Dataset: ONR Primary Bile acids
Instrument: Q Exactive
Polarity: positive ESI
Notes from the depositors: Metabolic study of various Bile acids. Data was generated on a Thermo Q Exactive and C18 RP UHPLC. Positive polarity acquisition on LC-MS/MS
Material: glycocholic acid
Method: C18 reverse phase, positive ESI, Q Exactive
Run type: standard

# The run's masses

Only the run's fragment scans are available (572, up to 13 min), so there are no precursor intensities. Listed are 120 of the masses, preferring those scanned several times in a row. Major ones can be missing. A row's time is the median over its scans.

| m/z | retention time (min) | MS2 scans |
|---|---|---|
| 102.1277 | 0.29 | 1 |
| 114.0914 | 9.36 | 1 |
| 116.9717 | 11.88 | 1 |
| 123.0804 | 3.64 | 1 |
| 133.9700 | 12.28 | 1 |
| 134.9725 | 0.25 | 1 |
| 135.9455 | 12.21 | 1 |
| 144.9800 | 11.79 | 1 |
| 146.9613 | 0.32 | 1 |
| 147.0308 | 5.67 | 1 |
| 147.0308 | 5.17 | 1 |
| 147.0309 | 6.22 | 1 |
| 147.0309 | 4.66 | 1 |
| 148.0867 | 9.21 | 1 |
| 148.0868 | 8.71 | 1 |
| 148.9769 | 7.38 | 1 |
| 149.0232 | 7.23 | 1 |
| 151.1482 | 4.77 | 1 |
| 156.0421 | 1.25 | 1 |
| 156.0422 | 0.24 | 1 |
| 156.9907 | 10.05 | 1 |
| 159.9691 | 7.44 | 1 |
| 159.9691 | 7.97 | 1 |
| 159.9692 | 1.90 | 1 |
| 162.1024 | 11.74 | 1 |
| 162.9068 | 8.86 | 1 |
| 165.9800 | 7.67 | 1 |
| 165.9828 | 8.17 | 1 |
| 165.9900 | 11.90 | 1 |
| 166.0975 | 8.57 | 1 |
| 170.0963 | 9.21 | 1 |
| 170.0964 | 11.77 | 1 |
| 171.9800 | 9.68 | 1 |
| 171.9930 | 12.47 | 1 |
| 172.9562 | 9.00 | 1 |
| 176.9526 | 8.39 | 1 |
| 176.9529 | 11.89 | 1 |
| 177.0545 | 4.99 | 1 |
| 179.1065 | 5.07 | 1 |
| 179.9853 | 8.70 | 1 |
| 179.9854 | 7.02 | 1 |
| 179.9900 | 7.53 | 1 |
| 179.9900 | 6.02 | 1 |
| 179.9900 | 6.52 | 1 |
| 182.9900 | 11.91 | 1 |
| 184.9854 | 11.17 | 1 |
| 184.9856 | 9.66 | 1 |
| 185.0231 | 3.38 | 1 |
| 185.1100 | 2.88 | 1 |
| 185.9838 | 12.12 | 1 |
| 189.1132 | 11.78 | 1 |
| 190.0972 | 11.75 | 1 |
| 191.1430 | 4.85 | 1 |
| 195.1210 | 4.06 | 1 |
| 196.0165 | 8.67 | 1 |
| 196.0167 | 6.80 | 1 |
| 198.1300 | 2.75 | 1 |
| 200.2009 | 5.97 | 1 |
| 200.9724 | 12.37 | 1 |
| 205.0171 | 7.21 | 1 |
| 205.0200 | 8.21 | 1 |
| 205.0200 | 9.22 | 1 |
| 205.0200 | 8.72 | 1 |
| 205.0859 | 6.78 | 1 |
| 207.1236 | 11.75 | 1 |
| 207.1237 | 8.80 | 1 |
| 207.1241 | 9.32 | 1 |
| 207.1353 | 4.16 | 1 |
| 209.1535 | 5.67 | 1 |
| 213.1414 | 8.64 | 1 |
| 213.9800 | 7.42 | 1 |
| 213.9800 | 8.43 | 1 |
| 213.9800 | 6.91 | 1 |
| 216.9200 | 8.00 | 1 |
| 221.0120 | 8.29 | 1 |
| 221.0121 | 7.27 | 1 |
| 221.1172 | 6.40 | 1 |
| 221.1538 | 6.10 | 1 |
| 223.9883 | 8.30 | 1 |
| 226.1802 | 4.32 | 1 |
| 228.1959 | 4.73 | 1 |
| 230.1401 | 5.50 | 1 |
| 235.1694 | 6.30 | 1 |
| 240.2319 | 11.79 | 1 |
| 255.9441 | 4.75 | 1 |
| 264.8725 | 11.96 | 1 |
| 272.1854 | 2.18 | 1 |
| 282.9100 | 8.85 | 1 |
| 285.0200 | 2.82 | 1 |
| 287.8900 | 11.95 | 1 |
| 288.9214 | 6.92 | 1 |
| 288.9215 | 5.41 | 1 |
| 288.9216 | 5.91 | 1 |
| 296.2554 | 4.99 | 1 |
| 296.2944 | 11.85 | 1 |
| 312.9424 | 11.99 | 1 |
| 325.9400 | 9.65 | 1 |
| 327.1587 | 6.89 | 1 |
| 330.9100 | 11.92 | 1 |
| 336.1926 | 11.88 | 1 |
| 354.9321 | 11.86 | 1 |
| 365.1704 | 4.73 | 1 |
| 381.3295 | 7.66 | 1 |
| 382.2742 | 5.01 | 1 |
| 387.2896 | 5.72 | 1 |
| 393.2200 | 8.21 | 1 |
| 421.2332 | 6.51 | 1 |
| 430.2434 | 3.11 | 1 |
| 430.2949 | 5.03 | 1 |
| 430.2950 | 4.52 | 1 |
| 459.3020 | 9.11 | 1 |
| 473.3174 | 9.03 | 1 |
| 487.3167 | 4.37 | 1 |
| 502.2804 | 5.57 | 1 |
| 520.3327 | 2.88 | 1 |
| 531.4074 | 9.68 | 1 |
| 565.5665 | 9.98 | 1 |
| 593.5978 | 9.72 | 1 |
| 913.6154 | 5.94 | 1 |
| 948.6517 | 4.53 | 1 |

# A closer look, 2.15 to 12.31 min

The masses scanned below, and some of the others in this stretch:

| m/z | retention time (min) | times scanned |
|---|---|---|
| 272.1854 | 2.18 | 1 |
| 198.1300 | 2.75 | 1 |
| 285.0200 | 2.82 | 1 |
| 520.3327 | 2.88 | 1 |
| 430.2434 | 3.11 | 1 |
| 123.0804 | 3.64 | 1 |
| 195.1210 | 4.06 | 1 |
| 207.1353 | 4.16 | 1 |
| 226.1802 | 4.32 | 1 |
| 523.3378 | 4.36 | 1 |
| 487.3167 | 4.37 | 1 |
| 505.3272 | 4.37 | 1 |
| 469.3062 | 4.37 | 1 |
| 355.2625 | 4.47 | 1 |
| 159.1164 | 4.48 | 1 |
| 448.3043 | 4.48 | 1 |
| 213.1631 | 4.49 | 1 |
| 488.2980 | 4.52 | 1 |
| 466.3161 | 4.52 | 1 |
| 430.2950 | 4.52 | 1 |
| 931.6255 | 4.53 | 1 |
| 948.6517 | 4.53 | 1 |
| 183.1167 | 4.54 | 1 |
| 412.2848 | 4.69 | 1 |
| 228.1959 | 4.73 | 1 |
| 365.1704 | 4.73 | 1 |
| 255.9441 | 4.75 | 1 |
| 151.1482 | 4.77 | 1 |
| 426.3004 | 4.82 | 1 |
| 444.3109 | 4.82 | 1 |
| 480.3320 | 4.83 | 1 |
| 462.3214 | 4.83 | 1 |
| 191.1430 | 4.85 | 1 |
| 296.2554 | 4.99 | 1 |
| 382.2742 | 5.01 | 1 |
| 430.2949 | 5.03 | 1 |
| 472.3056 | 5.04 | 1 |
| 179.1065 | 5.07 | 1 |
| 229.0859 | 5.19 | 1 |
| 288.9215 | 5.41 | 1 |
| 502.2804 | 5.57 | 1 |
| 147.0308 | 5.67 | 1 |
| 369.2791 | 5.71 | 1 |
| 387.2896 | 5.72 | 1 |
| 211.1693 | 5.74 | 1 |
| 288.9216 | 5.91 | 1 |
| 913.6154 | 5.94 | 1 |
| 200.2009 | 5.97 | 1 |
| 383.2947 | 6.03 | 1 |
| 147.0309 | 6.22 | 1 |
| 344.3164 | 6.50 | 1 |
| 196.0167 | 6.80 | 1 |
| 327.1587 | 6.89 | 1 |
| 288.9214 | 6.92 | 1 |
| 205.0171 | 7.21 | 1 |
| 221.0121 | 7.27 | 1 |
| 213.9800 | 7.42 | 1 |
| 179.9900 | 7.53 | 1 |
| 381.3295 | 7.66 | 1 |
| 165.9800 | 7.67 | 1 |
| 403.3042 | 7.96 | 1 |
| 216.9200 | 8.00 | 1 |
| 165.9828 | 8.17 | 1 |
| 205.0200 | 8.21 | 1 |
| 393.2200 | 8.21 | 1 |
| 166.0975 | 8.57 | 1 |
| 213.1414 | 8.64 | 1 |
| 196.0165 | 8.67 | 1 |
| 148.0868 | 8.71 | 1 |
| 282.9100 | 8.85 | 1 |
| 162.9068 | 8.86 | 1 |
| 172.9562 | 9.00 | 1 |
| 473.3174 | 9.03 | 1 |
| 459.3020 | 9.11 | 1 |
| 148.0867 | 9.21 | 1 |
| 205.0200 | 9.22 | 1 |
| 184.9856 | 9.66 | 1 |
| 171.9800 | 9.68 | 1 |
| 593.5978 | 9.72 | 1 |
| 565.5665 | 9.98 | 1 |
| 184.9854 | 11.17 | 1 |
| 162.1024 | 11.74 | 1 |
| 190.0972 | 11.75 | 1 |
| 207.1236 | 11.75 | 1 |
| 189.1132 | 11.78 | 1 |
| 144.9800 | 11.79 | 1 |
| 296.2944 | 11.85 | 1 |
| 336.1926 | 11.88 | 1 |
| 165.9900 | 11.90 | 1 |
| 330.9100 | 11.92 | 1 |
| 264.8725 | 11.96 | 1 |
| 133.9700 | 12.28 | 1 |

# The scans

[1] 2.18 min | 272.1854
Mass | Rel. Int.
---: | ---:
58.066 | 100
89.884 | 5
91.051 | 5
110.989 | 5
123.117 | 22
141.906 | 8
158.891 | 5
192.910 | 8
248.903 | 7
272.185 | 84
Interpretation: C14H26NO4+; most likely C14H25NO4 as [M+H]+. No structure assigned. A better scan would help confirm this. (p = 0.91).
Peak assignments: 58.066 C3H8N+ | 123.117 C9H15+ | 272.185 C14H26NO4+ (precursor)
Structure candidates for C14H25NO4 [M+H]+, most likely first: COC(=O)CCC(=O)OC1CC(C)(C)NC(C)(C)C1 (0.22) | CC1(C)CC(OC(=O)CCCC(=O)O)CC(C)(C)N1 (0.20) | CC(CC(=O)OC1CC(C)(C)NC(C)(C)C1)C(=O)O (0.04) | none of these (0.54)

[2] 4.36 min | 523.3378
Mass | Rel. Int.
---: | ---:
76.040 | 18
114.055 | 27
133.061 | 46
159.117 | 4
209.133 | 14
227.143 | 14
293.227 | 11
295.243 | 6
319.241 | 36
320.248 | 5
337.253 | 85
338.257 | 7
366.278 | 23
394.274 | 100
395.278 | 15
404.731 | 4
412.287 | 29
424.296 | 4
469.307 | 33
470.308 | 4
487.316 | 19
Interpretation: Level 3: C28H46N2O7 | [M+H]+ | CC(CCC(=O)NCC(=O)NCC(=O)O)C1CCC2C3C(O)CC4CC(O)CCC4(C)C3CC(O)C12C or isomer The isomer CC(CCC(=O)NCC(=O)O)C1CCC2C3C(O)CC4CC(O)CCC4(C)C3CC(NCC(=O)O)C12C fits about as well.
Peak assignments: 114.055 C5H8NO2+ | 133.061 C4H9N2O3+ | 159.117 C12H15+ | 209.133 C16H17+ | 227.143 C16H19O+ | 295.243 C22H31+ | 366.278 C25H36NO+ | 394.274 C26H36NO2+ | 469.307 C28H41N2O4+ (loss of 3 H2O) | 487.316 C28H43N2O5+ (loss of 2 H2O)

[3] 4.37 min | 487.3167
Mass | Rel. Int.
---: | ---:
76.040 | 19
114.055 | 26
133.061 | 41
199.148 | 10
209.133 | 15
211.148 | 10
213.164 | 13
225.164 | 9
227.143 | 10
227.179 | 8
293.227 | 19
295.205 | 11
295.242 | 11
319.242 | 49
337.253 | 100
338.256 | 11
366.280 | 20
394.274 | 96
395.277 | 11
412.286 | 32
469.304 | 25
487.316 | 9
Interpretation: Appears at about the same time as scan 2, and the two masses fit one molecule, C28H46N2O7, as [M+H]+ there and [M+H-2H2O]+ here. So this ion is probably C28H43N2O5+.
Peak assignments: 76.040 C2H6NO2+ | 114.055 C5H8NO2+ | 133.061 C4H9N2O3+ | 199.148 C15H19+ | 209.133 C16H17+ | 211.148 C16H19+ | 213.164 C16H21+ | 225.164 C17H21+ | 227.143 C16H19O+ | 227.179 C17H23+ | 293.227 C22H29+ | 295.242 C22H31+ | 319.242 C24H31+ | 337.253 C24H33O+ | 366.280 C25H36NO+ | 394.274 C26H36NO2+ (loss of C2H7NO3) | 412.286 C26H38NO3+ (loss of C2H5NO2) | 487.316 C28H43N2O5+ (precursor)

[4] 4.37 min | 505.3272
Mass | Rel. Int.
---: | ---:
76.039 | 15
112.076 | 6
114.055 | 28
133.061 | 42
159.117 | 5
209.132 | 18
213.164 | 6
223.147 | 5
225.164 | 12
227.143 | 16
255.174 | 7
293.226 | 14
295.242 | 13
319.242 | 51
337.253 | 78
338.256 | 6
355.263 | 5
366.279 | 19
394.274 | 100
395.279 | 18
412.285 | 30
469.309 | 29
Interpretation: Appears at about the same time as scan 2, and the two masses fit one molecule, C28H46N2O7, as [M+H]+ there and [M+H-H2O]+ here. That would make the ion C28H45N2O6+.
Peak assignments: 76.039 C2H6NO2+ | 112.076 C6H10NO+ | 114.055 C5H8NO2+ | 133.061 C4H9N2O3+ | 159.117 C12H15+ | 209.132 C16H17+ | 213.164 C16H21+ | 223.147 C17H19+ | 225.164 C17H21+ | 227.143 C16H19O+ | 255.174 C18H23O+ | 293.226 C22H29+ | 295.242 C22H31+ | 337.253 C24H33O+ | 355.263 C24H35O2+ | 366.279 C25H36NO+ | 394.274 C26H36NO2+ | 412.285 C26H38NO3+ (loss of C2H7NO3)

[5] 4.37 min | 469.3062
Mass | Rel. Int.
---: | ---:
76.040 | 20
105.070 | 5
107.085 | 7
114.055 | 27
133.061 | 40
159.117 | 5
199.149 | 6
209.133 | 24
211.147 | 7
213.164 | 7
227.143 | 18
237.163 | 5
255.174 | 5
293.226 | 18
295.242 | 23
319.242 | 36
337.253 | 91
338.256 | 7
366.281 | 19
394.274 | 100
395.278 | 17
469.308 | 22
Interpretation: Ion formula C28H41N2O4+; adduct and structure open. (p = 0.95).
Peak assignments: 76.040 C2H6NO2+ | 105.070 C8H9+ | 107.085 C8H11+ | 114.055 C5H8NO2+ | 133.061 C4H9N2O3+ | 159.117 C12H15+ | 199.149 C15H19+ | 209.133 C16H17+ | 213.164 C16H21+ | 227.143 C16H19O+ | 237.163 C18H21+ | 255.174 C18H23O+ | 293.226 C22H29+ | 295.242 C22H31+ | 319.242 C24H31+ | 337.253 C24H33O+ | 394.274 C26H36NO2+ (loss of C2H5NO2) | 469.308 C28H41N2O4+ (precursor)

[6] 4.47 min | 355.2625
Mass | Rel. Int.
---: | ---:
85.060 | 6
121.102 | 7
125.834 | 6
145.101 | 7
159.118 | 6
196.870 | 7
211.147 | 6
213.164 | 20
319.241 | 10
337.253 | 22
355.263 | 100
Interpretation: Tentative composition C24H35O2+. (p = 0.74).
Peak assignments: 121.102 C9H13+ | 145.101 C11H13+ | 159.118 C12H15+ | 211.147 C16H19+ | 213.164 C16H21+ | 337.253 C24H33O+ (loss of H2O) | 355.263 C24H35O2+ (precursor)

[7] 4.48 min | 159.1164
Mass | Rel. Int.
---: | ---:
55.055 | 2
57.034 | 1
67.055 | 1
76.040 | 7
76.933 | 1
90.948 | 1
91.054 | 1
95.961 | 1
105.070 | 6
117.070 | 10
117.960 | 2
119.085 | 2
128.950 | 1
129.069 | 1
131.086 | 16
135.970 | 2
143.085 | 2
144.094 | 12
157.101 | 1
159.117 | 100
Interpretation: Ion formula C12H15+; adduct and structure open. (p = 1.00).
Peak assignments: 55.055 C4H7+ | 67.055 C5H7+ (loss of C7H8) | 91.054 C7H7+ (loss of C5H8) | 105.070 C8H9+ (loss of C4H6) | 117.070 C9H9+ (loss of C3H6) | 119.085 C9H11+ (loss of C3H4) | 129.069 C10H9+ (loss of C2H6) | 131.086 C10H11+ (loss of C2H4) | 143.085 C11H11+ (loss of CH4) | 144.094 C11H12+• | 159.117 C12H15+ (precursor)

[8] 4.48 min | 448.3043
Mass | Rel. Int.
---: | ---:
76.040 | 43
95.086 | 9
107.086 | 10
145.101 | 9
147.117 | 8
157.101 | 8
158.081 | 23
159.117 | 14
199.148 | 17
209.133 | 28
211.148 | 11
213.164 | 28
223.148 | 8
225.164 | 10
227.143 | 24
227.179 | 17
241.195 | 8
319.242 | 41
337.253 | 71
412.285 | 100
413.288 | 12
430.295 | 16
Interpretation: Ion formula C26H42NO5+; adduct and structure open. (p = 1.00).
Peak assignments: 76.040 C2H6NO2+ | 95.086 C7H11+ | 107.086 C8H11+ | 145.101 C11H13+ | 147.117 C11H15+ | 157.101 C12H13+ | 158.081 C7H12NO3+ | 159.117 C12H15+ | 199.148 C15H19+ | 209.133 C16H17+ | 211.148 C16H19+ | 213.164 C16H21+ | 223.148 C17H19+ | 225.164 C17H21+ | 227.143 C16H19O+ | 227.179 C17H23+ | 241.195 C18H25+ | 319.242 C24H31+ | 337.253 C24H33O+ | 412.285 C26H38NO3+ (loss of 2 H2O) | 430.295 C26H40NO4+ (loss of H2O)

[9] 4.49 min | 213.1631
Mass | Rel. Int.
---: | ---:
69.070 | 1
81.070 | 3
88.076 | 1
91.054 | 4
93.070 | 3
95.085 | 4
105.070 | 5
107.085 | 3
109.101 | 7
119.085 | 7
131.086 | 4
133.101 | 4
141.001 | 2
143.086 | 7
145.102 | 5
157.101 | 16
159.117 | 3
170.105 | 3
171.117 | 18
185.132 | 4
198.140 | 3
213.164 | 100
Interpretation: Ion formula C16H21+; adduct and structure open. (p = 1.00).
Peak assignments: 69.070 C5H9+ | 81.070 C6H9+ | 91.054 C7H7+ | 93.070 C7H9+ | 95.085 C7H11+ | 105.070 C8H9+ | 107.085 C8H11+ | 109.101 C8H13+ | 119.085 C9H11+ (loss of C7H10) | 131.086 C10H11+ (loss of C6H10) | 133.101 C10H13+ (loss of C6H8) | 143.086 C11H11+ (loss of C5H10) | 145.102 C11H13+ (loss of C5H8) | 157.101 C12H13+ (loss of C4H8) | 159.117 C12H15+ (loss of C4H6) | 171.117 C13H15+ (loss of C3H6) | 185.132 C14H17+ (loss of C2H4) | 198.140 C15H18+• | 213.164 C16H21+ (precursor)

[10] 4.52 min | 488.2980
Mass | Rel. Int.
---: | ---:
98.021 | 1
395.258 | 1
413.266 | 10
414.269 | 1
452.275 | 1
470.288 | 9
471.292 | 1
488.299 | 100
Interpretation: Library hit: glycocholic acid; C26H43NO6; [M+Na]+; CC(CCC(=O)NCC(=O)O)C1CCC2C3C(O)CC4CC(O)CCC4(C)C3CC(O)C12C.
Peak assignments: 98.021 C2H5NNaO2+ | 395.258 C26H35O3+ | 413.266 C24H38NaO4+ (loss of C2H5NO2) | 470.288 C26H41NNaO5+ (loss of H2O) | 488.299 C26H43NNaO6+ (precursor)

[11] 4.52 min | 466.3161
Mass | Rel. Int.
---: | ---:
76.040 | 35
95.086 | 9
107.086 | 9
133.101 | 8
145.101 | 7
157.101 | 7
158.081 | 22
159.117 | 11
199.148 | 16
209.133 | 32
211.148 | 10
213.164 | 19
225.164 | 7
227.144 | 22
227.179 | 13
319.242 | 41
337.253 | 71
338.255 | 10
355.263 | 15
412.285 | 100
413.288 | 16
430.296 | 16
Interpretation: Appears at about the same time as scan 10, and the two masses fit one molecule, C26H43NO6, as [M+Na]+ there and [M+H]+ here. C26H43NO6, seen as [M+H]+. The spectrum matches glycocholic acid, CC(CCC(=O)NCC(=O)O)C1CCC2C3C(O)CC4CC(O)CCC4(C)C3CC(O)C12C (MSI level 2). Regioisomers cannot be ruled out by MS2.
Peak assignments: 76.040 C2H6NO2+ | 95.086 C7H11+ | 107.086 C8H11+ | 133.101 C10H13+ | 145.101 C11H13+ | 157.101 C12H13+ | 158.081 C7H12NO3+ (piece *C(C)CCC(=O)NCC(=O)O) | 159.117 C12H15+ | 199.148 C15H19+ | 209.133 C16H17+ | 211.148 C16H19+ | 213.164 C16H21+ | 225.164 C17H21+ | 227.144 C16H19O+ | 227.179 C17H23+ | 319.242 C24H31+ | 337.253 C24H33O+ | 355.263 C24H35O2+ | 412.285 C26H38NO3+ (loss of 3 H2O) | 430.296 C26H40NO4+ (loss of 2 H2O)

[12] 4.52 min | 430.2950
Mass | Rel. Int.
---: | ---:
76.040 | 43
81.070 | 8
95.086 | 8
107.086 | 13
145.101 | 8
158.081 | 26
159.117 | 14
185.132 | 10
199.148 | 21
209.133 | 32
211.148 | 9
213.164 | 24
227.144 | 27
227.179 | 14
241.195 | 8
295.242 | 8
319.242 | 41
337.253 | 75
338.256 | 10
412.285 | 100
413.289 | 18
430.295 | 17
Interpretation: Ion formula C26H40NO4+; adduct and structure open. (p = 1.00).
Peak assignments: 76.040 C2H6NO2+ | 81.070 C6H9+ | 95.086 C7H11+ | 107.086 C8H11+ | 145.101 C11H13+ | 158.081 C7H12NO3+ | 159.117 C12H15+ | 185.132 C14H17+ | 199.148 C15H19+ | 209.133 C16H17+ | 211.148 C16H19+ | 213.164 C16H21+ | 227.144 C16H19O+ | 227.179 C17H23+ | 241.195 C18H25+ | 295.242 C22H31+ | 319.242 C24H31+ | 337.253 C24H33O+ (loss of C2H7NO3) | 412.285 C26H38NO3+ (loss of H2O) | 430.295 C26H40NO4+ (precursor)

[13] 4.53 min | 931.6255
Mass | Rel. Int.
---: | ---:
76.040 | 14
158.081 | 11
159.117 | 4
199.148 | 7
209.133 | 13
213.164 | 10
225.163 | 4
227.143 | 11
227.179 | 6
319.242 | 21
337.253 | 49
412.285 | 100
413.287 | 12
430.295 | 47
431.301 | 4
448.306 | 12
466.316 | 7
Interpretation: Ion formula C52H87N2O12+; adduct and structure open. (p = 1.00). Class: Steroids and steroid derivatives.
Peak assignments: 76.040 C2H6NO2+ | 158.081 C7H12NO3+ | 159.117 C12H15+ | 199.148 C15H19+ | 209.133 C16H17+ | 213.164 C16H21+ | 225.163 C17H21+ | 227.143 C16H19O+ | 227.179 C17H23+ | 319.242 C24H31+ | 337.253 C24H33O+ | 412.285 C26H38NO3+ | 430.295 C26H40NO4+ | 448.306 C26H42NO5+ | 466.316 C26H44NO6+

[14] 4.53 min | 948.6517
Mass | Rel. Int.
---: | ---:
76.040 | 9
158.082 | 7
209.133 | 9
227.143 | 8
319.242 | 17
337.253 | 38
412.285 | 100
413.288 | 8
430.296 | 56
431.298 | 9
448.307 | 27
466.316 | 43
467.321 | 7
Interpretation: [2M+NH4]+ of C26H43NO6; best candidate, uncertain: glycocholic acid, CC(CCC(=O)NCC(=O)O)C1CCC2C3C(O)CC4CC(O)CCC4(C)C3CC(O)C12C. (p = 0.64). Class: Steroids and steroid derivatives. Another ion of the same compound would help confirm this.
Peak assignments: 76.040 C2H6NO2+ | 158.082 C7H12NO3+ | 209.133 C16H17+ | 227.143 C16H19O+ | 319.242 C24H31+ | 337.253 C24H33O+ | 412.285 C26H38NO3+ | 430.296 C26H40NO4+ | 448.307 C26H42NO5+ | 466.316 C26H44NO6+

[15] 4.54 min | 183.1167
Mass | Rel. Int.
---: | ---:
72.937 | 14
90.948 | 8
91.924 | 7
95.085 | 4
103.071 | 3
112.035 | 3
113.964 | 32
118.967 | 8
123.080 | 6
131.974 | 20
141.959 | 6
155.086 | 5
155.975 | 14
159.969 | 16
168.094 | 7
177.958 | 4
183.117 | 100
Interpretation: Tentative composition C14H15+. May be an in-source fragment.

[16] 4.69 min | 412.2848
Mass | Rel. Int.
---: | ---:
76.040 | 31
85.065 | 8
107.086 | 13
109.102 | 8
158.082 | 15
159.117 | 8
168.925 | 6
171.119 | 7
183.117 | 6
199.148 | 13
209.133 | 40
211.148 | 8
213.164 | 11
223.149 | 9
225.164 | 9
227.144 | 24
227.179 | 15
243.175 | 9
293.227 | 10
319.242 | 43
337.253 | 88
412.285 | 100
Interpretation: C26H38NO3+; most likely C26H41NO5 as [M+H-2H2O]+. No structure assigned. (p = 0.87).
Peak assignments: 76.040 C2H6NO2+ | 85.065 C5H9O+ | 107.086 C8H11+ | 109.102 C8H13+ | 158.082 C7H12NO3+ | 159.117 C12H15+ | 183.117 C14H15+ | 199.148 C15H19+ | 209.133 C16H17+ | 211.148 C16H19+ | 213.164 C16H21+ | 223.149 C17H19+ | 225.164 C17H21+ | 227.144 C16H19O+ | 227.179 C17H23+ | 243.175 C17H23O+ | 293.227 C22H29+ | 319.242 C24H31+ (loss of C2H7NO3) | 337.253 C24H33O+ (loss of C2H5NO2) | 412.285 C26H38NO3+ (precursor)

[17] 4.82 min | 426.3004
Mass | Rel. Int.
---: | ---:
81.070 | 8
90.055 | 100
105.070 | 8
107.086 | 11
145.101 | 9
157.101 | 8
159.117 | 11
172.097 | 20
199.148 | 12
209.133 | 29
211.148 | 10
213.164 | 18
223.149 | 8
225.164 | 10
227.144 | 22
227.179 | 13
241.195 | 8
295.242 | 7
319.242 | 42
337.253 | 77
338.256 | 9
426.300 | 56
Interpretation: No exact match. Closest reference: Ala-DCA, CC(NC(=O)CCC(C)C1CCC2C3CCC4CC(O)CCC4(C)C3CC(O)C12C)C(=O)O ([M+H-2H2O]+ 428.3159), shifted by -2.0157 (-H2). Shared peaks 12, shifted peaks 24. That gives C27H40NO3+. The scaffold is a hypothesis.
Peak assignments: 81.070 C6H9+ | 90.055 C3H8NO2+ | 105.070 C8H9+ | 107.086 C8H11+ | 145.101 C11H13+ | 157.101 C12H13+ | 159.117 C12H15+ | 172.097 C8H14NO3+ | 199.148 C15H19+ | 209.133 C16H17+ | 211.148 C16H19+ | 213.164 C16H21+ | 223.149 C17H19+ | 225.164 C17H21+ | 227.144 C16H19O+ | 227.179 C17H23+ | 241.195 C18H25+ | 295.242 C22H31+ | 319.242 C24H31+ | 337.253 C24H33O+ (loss of C3H7NO2) | 426.300 C27H40NO3+ (precursor)

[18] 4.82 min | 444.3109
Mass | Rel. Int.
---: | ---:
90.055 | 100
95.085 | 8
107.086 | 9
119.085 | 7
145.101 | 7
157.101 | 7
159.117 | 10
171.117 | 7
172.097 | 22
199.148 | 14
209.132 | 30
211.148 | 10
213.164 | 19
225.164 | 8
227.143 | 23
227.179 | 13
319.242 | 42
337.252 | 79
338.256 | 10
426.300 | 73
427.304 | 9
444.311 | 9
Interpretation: [M+H-2H2O]+, C27H45NO6, CC(NC(=O)CCC(C)C1CCC2C3C(O)CC4CC(O)CCC4(C)C3CC(O)C12C)C(=O)O, Ala-CA [level 2] Stereochemistry is not determined.
Peak assignments: 90.055 C3H8NO2+ | 95.085 C7H11+ | 107.086 C8H11+ | 119.085 C9H11+ | 145.101 C11H13+ | 157.101 C12H13+ | 159.117 C12H15+ | 171.117 C13H15+ | 172.097 C8H14NO3+ (piece *C(C)CCC(=O)NC(C)C(=O)O) | 199.148 C15H19+ | 209.132 C16H17+ | 211.148 C16H19+ | 213.164 C16H21+ | 225.164 C17H21+ | 227.143 C16H19O+ | 227.179 C17H23+ | 319.242 C24H31+ | 337.252 C24H33O+ | 426.300 C27H40NO3+ (loss of H2O) | 444.311 C27H42NO4+ (precursor)

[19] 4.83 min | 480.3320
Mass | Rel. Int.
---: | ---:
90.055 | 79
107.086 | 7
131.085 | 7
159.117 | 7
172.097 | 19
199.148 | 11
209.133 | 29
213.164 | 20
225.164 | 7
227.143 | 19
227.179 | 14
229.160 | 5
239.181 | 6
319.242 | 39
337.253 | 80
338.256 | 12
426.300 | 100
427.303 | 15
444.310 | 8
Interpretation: Appears at about the same time as scan 18, and the two masses fit one molecule, C27H45NO6, as [M+H-2H2O]+ there and [M+H]+ here. Ala-CA, C27H45NO6, [M+H]+, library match (level 2). SMILES CC(NC(=O)CCC(C)C1CCC2C3C(O)CC4CC(O)CCC4(C)C3CC(O)C12C)C(=O)O Could also be Cholylsarcosine (CC(CCC(=O)N(C)CC(=O)O)C1CCC2C3C(O)CC4CC(O)CCC4(C)C3CC(O)C12C).
Peak assignments: 90.055 C3H8NO2+ | 107.086 C8H11+ | 131.085 C10H11+ | 159.117 C12H15+ | 172.097 C8H14NO3+ | 199.148 C15H19+ | 209.133 C16H17+ | 213.164 C16H21+ | 225.164 C17H21+ | 227.143 C16H19O+ | 227.179 C17H23+ | 319.242 C24H31+ | 337.253 C24H33O+ | 426.300 C27H40NO3+ (loss of 3 H2O) | 444.310 C27H42NO4+ (loss of 2 H2O)

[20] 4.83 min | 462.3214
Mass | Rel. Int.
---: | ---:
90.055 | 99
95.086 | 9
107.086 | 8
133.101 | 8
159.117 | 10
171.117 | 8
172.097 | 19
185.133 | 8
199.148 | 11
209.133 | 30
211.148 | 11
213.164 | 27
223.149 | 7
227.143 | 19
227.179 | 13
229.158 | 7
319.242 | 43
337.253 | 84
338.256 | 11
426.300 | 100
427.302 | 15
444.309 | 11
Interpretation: Appears at about the same time as scan 18, and the two masses fit one molecule, C27H45NO6, as [M+H-2H2O]+ there and [M+H-H2O]+ here. Neutral formula C27H45NO6 ([M+H-H2O]+); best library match Ala-CA, SMILES CC(NC(=O)CCC(C)C1CCC2C3C(O)CC4CC(O)CCC4(C)C3CC(O)C12C)C(=O)O. Regioisomers cannot be ruled out by MS2.
Peak assignments: 90.055 C3H8NO2+ | 107.086 C8H11+ | 133.101 C10H13+ | 159.117 C12H15+ | 171.117 C13H15+ | 172.097 C8H14NO3+ (piece *C(C)CCC(=O)NC(C)C(=O)O) | 185.133 C14H17+ | 199.148 C15H19+ | 209.133 C16H17+ | 211.148 C16H19+ | 213.164 C16H21+ | 223.149 C17H19+ | 227.143 C16H19O+ | 227.179 C17H23+ | 229.158 C16H21O+ | 319.242 C24H31+ | 337.253 C24H33O+ | 426.300 C27H40NO3+ (loss of 2 H2O)

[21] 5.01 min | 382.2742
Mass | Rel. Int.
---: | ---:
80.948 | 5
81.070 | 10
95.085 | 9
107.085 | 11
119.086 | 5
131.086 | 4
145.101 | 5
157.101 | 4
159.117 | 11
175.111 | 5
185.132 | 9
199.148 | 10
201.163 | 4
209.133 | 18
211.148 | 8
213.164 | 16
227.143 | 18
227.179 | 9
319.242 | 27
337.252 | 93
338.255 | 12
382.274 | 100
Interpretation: Tentative composition C25H36NO2+. (p = 0.74).
Peak assignments: 81.070 C6H9+ | 95.085 C7H11+ | 107.085 C8H11+ | 119.086 C9H11+ | 131.086 C10H11+ | 145.101 C11H13+ | 157.101 C12H13+ | 159.117 C12H15+ | 175.111 C12H15O+ | 185.132 C14H17+ | 199.148 C15H19+ | 209.133 C16H17+ | 211.148 C16H19+ | 213.164 C16H21+ | 227.143 C16H19O+ | 227.179 C17H23+ | 319.242 C24H31+ (loss of CH5NO2) | 337.252 C24H33O+ (loss of CH3NO) | 382.274 C25H36NO2+ (precursor)

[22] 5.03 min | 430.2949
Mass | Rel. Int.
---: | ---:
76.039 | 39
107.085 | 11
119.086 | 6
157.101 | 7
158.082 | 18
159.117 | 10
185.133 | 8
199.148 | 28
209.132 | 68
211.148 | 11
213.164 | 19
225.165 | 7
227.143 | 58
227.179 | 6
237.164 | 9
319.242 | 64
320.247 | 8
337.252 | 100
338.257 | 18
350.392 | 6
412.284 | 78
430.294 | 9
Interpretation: Ion formula C26H40NO4+; adduct and structure open. (p = 1.00).
Peak assignments: 76.039 C2H6NO2+ | 107.085 C8H11+ | 119.086 C9H11+ | 157.101 C12H13+ | 158.082 C7H12NO3+ | 159.117 C12H15+ | 185.133 C14H17+ | 199.148 C15H19+ | 209.132 C16H17+ | 211.148 C16H19+ | 213.164 C16H21+ | 227.143 C16H19O+ | 227.179 C17H23+ | 237.164 C18H21+ | 319.242 C24H31+ | 337.252 C24H33O+ (loss of C2H7NO3) | 412.284 C26H38NO3+ (loss of H2O) | 430.294 C26H40NO4+ (precursor)

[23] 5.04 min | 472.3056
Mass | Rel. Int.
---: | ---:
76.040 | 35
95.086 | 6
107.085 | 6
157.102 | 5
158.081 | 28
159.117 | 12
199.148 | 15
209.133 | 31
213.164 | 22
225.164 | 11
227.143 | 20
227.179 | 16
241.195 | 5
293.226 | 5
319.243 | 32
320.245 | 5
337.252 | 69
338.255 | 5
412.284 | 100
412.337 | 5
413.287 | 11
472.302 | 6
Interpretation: Ion formula C28H42NO5+; adduct and structure open. (p = 0.99).
Peak assignments: 76.040 C2H6NO2+ | 95.086 C7H11+ | 107.085 C8H11+ | 157.102 C12H13+ | 158.081 C7H12NO3+ | 159.117 C12H15+ | 199.148 C15H19+ | 209.133 C16H17+ | 213.164 C16H21+ | 225.164 C17H21+ | 227.143 C16H19O+ | 227.179 C17H23+ | 241.195 C18H25+ | 293.226 C22H29+ | 319.243 C24H31+ | 337.252 C24H33O+ | 412.284 C26H38NO3+ (loss of C2H4O2) | 472.302 C28H42NO5+ (precursor)

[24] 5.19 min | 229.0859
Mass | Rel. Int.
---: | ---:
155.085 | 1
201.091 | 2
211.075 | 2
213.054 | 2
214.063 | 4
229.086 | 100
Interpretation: Ion formula C14H13O3+; adduct and structure open. (p = 1.00).
Peak assignments: 155.085 C12H11+ (loss of C2H2O3) | 201.091 C13H13O2+ (loss of CO) | 211.075 C14H11O2+ (loss of H2O) | 213.054 C13H9O3+ (loss of CH4) | 214.063 C13H10O3+• | 229.086 C14H13O3+ (precursor)

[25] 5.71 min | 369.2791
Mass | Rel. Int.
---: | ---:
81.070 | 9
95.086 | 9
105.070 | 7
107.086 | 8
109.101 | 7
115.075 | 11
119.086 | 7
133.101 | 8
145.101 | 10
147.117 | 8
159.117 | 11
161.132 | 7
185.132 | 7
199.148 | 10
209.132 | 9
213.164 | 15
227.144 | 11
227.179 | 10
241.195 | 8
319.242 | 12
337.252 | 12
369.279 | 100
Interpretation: Ion formula C25H37O2+; adduct and structure open. (p = 1.00).
Peak assignments: 81.070 C6H9+ | 95.086 C7H11+ | 105.070 C8H9+ | 107.086 C8H11+ | 109.101 C8H13+ | 115.075 C6H11O2+ | 119.086 C9H11+ | 133.101 C10H13+ | 145.101 C11H13+ | 147.117 C11H15+ | 159.117 C12H15+ | 161.132 C12H17+ | 185.132 C14H17+ | 199.148 C15H19+ | 209.132 C16H17+ | 213.164 C16H21+ | 227.144 C16H19O+ | 227.179 C17H23+ | 241.195 C18H25+ | 319.242 C24H31+ | 337.252 C24H33O+ (loss of CH4O) | 369.279 C25H37O2+ (precursor)

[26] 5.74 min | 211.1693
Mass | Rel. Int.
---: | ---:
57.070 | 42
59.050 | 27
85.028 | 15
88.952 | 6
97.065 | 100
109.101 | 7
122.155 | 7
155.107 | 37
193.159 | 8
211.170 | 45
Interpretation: Ion formula C13H23O2+; adduct and structure open. (p = 0.99). Class: Organooxygen compounds.
Peak assignments: 57.070 C4H9+ | 59.050 C3H7O+ | 85.028 C4H5O2+ | 97.065 C6H9O+ | 109.101 C8H13+ | 155.107 C9H15O2+ (loss of C4H8) | 193.159 C13H21O+ (loss of H2O) | 211.170 C13H23O2+ (precursor)

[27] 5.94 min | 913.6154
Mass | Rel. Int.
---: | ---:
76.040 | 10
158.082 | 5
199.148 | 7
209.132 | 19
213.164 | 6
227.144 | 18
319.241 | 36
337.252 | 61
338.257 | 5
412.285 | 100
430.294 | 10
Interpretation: Tentatively CC(CCC(=O)NCC(=O)OC1CCC2(C)C(C1)CC(O)C1C2CC(O)C2(C)C(C(C)CCC(=O)NCC(=O)O)CCC12)C1CCC2C3C(O)CC4CC(O)CCC4(C)C3CC(O)C12C or a related isomer (C52H84N2O11, [M+H]+). (p = 0.53).
Peak assignments: 76.040 C2H6NO2+ | 158.082 C7H12NO3+ | 199.148 C15H19+ | 209.132 C16H17+ | 213.164 C16H21+ | 227.144 C16H19O+ | 319.241 C24H31+ | 337.252 C24H33O+ | 412.285 C26H38NO3+ | 430.294 C26H40NO4+
Structure candidates for C52H84N2O11 [M+H]+, most likely first: CC(CCC(=O)NCC(=O)OC1CCC2(C)C(C1)CC(O)C1C2CC(O)C2(C)C(C(C)CCC(=O)NCC(=O)O)CCC12)C1CCC2C3C(O)CC4CC(O)CCC4(C)C3CC(O)C12C (0.37) | none of these (0.63)

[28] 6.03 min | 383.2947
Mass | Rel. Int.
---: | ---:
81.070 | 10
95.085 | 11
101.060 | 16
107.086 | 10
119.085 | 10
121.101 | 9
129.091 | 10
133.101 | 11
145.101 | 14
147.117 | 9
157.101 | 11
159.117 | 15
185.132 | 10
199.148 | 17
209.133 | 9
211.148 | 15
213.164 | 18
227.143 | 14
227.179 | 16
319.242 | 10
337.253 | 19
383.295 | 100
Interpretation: Ion formula C26H39O2+; adduct and structure open. (p = 0.99).
Peak assignments: 81.070 C6H9+ | 95.085 C7H11+ | 101.060 C5H9O2+ | 107.086 C8H11+ | 119.085 C9H11+ | 121.101 C9H13+ | 129.091 C7H13O2+ | 133.101 C10H13+ | 145.101 C11H13+ | 147.117 C11H15+ | 157.101 C12H13+ | 159.117 C12H15+ | 185.132 C14H17+ | 199.148 C15H19+ | 209.133 C16H17+ | 211.148 C16H19+ | 213.164 C16H21+ | 227.143 C16H19O+ | 227.179 C17H23+ | 319.242 C24H31+ | 337.253 C24H33O+ (loss of C2H6O) | 383.295 C26H39O2+ (precursor)

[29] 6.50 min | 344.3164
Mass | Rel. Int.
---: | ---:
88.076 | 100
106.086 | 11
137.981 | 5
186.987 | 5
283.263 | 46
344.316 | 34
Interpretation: Ion formula C20H42NO3+; adduct and structure open. (p = 0.96). Class: Fatty Acyls.
Peak assignments: 88.076 C4H10NO+ | 106.086 C4H12NO2+ | 283.263 C18H35O2+ (loss of C2H7NO) | 344.316 C20H42NO3+ (precursor)

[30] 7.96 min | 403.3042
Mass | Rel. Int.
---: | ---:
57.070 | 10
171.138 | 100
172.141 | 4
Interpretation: Ion formula C22H43O6+; adduct and structure open. (p = 1.00).
Peak assignments: 57.070 C4H9+ | 171.138 C10H19O2+
Structure candidates for C22H42O6 [M+H]+, most likely first: Triethylene glycol bis(2-ethylhexanoate), CCCCC(CC)C(=O)OCCOCCOCCOC(=O)C(CC)CCCC (0.46) | CCCCC(CC)C(=O)OC(C)OCCOC(C)OC(=O)C(CC)CCCC (0.03) | Span 40, CCCCCCCCCCCCCCCC(=O)OCC(O)C1OCC(O)C1O (0.03) | CCCC(CCC)C(=O)OCCOCCOCCOC(=O)C(CCC)CCC (in silico) (0.03) | none of these (0.45)

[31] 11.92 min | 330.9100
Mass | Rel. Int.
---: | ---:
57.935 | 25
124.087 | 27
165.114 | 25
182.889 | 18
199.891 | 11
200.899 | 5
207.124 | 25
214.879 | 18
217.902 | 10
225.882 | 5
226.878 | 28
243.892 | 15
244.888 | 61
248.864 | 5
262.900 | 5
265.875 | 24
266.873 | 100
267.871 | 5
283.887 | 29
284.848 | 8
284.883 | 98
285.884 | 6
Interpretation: Reads as inorganic or metal-containing ion. (p = 0.80)

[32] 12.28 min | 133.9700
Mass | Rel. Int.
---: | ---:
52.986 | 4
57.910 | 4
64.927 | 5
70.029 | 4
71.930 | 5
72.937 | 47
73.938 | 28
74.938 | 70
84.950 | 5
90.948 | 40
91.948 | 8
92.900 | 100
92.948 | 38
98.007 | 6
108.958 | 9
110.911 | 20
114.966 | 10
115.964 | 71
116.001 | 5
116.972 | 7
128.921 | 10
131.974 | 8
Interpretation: Reads as inorganic or metal-containing ion. (p = 0.80)

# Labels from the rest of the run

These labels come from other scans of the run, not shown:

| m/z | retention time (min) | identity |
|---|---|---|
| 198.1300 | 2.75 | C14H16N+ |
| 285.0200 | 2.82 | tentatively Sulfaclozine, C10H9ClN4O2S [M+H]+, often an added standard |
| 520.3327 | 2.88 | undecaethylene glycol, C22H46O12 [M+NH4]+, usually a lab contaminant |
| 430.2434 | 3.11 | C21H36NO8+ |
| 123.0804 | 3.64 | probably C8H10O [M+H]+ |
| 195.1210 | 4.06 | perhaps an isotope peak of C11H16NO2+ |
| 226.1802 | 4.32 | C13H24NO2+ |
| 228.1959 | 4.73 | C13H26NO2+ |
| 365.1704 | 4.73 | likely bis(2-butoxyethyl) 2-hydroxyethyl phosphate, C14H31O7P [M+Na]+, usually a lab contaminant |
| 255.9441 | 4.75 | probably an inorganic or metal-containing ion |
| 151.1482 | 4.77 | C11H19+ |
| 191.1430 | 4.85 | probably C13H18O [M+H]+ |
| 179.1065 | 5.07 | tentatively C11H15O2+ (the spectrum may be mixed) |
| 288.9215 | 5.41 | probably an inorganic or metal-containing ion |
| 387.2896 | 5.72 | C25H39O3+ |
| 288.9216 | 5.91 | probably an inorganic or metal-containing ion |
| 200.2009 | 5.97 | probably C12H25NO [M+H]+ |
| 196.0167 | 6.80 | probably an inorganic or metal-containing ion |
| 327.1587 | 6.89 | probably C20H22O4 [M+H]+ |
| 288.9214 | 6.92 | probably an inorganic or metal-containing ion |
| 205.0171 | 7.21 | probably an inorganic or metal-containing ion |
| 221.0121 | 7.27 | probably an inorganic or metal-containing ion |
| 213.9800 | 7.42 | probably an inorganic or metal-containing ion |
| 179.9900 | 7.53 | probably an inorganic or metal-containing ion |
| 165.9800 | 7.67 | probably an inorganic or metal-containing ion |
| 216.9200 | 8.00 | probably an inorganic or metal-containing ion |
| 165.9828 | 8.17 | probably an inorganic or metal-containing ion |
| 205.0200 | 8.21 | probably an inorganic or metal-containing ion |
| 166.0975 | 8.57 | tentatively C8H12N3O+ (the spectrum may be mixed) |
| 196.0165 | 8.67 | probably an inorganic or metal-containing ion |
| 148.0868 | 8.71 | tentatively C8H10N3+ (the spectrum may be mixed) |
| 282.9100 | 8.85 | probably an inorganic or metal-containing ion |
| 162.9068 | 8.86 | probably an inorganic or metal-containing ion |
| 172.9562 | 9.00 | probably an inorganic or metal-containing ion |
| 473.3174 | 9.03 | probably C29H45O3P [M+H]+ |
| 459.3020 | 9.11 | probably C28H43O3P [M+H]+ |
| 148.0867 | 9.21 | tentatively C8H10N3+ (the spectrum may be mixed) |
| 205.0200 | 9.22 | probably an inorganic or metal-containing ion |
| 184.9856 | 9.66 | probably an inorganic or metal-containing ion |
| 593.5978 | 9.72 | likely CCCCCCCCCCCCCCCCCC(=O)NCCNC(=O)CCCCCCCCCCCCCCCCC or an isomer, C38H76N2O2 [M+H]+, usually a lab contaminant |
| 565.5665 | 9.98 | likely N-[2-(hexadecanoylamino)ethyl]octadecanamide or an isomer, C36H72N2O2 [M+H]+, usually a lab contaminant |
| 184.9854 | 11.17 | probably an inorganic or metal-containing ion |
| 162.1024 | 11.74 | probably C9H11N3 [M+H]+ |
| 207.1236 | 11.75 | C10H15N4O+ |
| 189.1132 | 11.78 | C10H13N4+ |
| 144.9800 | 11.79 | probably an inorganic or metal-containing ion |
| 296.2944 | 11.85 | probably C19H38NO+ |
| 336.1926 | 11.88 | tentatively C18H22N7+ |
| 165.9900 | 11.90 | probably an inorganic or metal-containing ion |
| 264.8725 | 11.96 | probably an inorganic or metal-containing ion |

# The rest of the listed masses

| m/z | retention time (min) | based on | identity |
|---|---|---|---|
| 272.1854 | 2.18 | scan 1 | probably C14H25NO4 [M+H]+ |
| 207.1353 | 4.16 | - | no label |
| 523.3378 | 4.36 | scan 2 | tentatively CC(CCC(=O)NCC(=O)NCC(=O)O)C1CCC2C3C(O)CC4CC(O)CCC4(C)C3CC(O)C12C or an isomer, C28H46N2O7 [M+H]+ |
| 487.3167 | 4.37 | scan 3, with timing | probably [M+H-2H2O]+ of the molecule that gives 523.3378 (C28H46N2O7) |
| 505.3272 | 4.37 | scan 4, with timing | probably [M+H-H2O]+ of the molecule that gives 523.3378 (C28H46N2O7) |
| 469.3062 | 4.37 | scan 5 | C28H41N2O4+ |
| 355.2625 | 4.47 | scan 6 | tentatively C24H35O2+ |
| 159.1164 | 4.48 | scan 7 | C12H15+ |
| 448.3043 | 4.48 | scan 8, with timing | probably [M+H-H2O]+ of the molecule that gives 466.3161 (putatively glycocholic acid) |
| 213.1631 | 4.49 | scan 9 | C16H21+ |
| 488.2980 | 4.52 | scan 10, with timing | probably [M+Na]+ of the molecule that gives 466.3161 (putatively glycocholic acid) |
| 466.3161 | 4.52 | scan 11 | putatively glycocholic acid, C26H43NO6 [M+H]+ |
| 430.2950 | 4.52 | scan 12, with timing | probably [M+H-2H2O]+ of the molecule that gives 466.3161 (putatively glycocholic acid) |
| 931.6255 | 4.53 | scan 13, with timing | probably [2M+H]+ of the molecule that gives 466.3161 (putatively glycocholic acid) |
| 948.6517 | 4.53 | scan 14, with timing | probably [2M+NH4]+ of the molecule that gives 466.3161 (putatively glycocholic acid) |
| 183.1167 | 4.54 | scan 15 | tentatively C14H15+ |
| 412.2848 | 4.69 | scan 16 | probably C26H41NO5 [M+H-2H2O]+ |
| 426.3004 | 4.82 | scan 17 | C27H40NO3+ |
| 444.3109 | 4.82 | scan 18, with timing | probably [M+H-2H2O]+ of the molecule that gives 480.3320 (putatively Ala-CA or an isomer) |
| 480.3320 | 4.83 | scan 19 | putatively Ala-CA or an isomer, C27H45NO6 [M+H]+ |
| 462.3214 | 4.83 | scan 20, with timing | probably [M+H-H2O]+ of the molecule that gives 480.3320 (putatively Ala-CA or an isomer) |
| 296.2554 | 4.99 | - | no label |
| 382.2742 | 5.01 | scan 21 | tentatively C25H36NO2+ |
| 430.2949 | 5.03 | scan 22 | C26H40NO4+ |
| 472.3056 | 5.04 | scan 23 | C28H42NO5+ |
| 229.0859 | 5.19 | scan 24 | C14H13O3+ |
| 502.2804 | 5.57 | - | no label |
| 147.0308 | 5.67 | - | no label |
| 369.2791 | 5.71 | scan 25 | C25H37O2+ |
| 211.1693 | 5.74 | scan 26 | C13H23O2+ |
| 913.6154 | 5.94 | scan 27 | tentatively CC(CCC(=O)NCC(=O)OC1CCC2(C)C(C1)CC(O)C1C2CC(O)C2(C)C(C(C)CCC(=O)NCC(=O)O)CCC12)C1CCC2C3C(O)CC4CC(O)CCC4(C)C3CC(O)C12C or an isomer, C52H84N2O11 [M+H]+ |
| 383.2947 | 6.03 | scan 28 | C26H39O2+ |
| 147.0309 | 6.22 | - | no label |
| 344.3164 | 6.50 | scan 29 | C20H42NO3+ |
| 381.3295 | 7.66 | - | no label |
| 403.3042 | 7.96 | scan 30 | C22H43O6+ |
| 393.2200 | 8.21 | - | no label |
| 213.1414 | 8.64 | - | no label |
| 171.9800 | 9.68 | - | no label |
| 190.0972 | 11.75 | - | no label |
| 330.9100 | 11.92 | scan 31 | probably an inorganic or metal-containing ion |
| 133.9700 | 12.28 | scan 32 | probably an inorganic or metal-containing ion |

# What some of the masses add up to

- At 4.36 min, 3 masses probably come from one molecule, tentatively CC(CCC(=O)NCC(=O)NCC(=O)O)C1CCC2C3C(O)CC4CC(O)CCC4(C)C3CC(O)C12C or an isomer (C28H46N2O7): 523.3378 [M+H]+, 505.3272 [M+H-H2O]+ and 487.3167 [M+H-2H2O]+.
- At 4.52 min, 6 masses probably come from one molecule, putatively glycocholic acid (C26H43NO6): 466.3161 [M+H]+, 488.2980 [M+Na]+, 448.3043 [M+H-H2O]+, 430.2950 [M+H-2H2O]+, 931.6255 [2M+H]+ and 948.6517 [2M+NH4]+.
- At 4.83 min, 3 masses probably come from one molecule, putatively Ala-CA or an isomer (C27H45NO6): 480.3320 [M+H]+, 462.3214 [M+H-H2O]+ and 444.3109 [M+H-2H2O]+.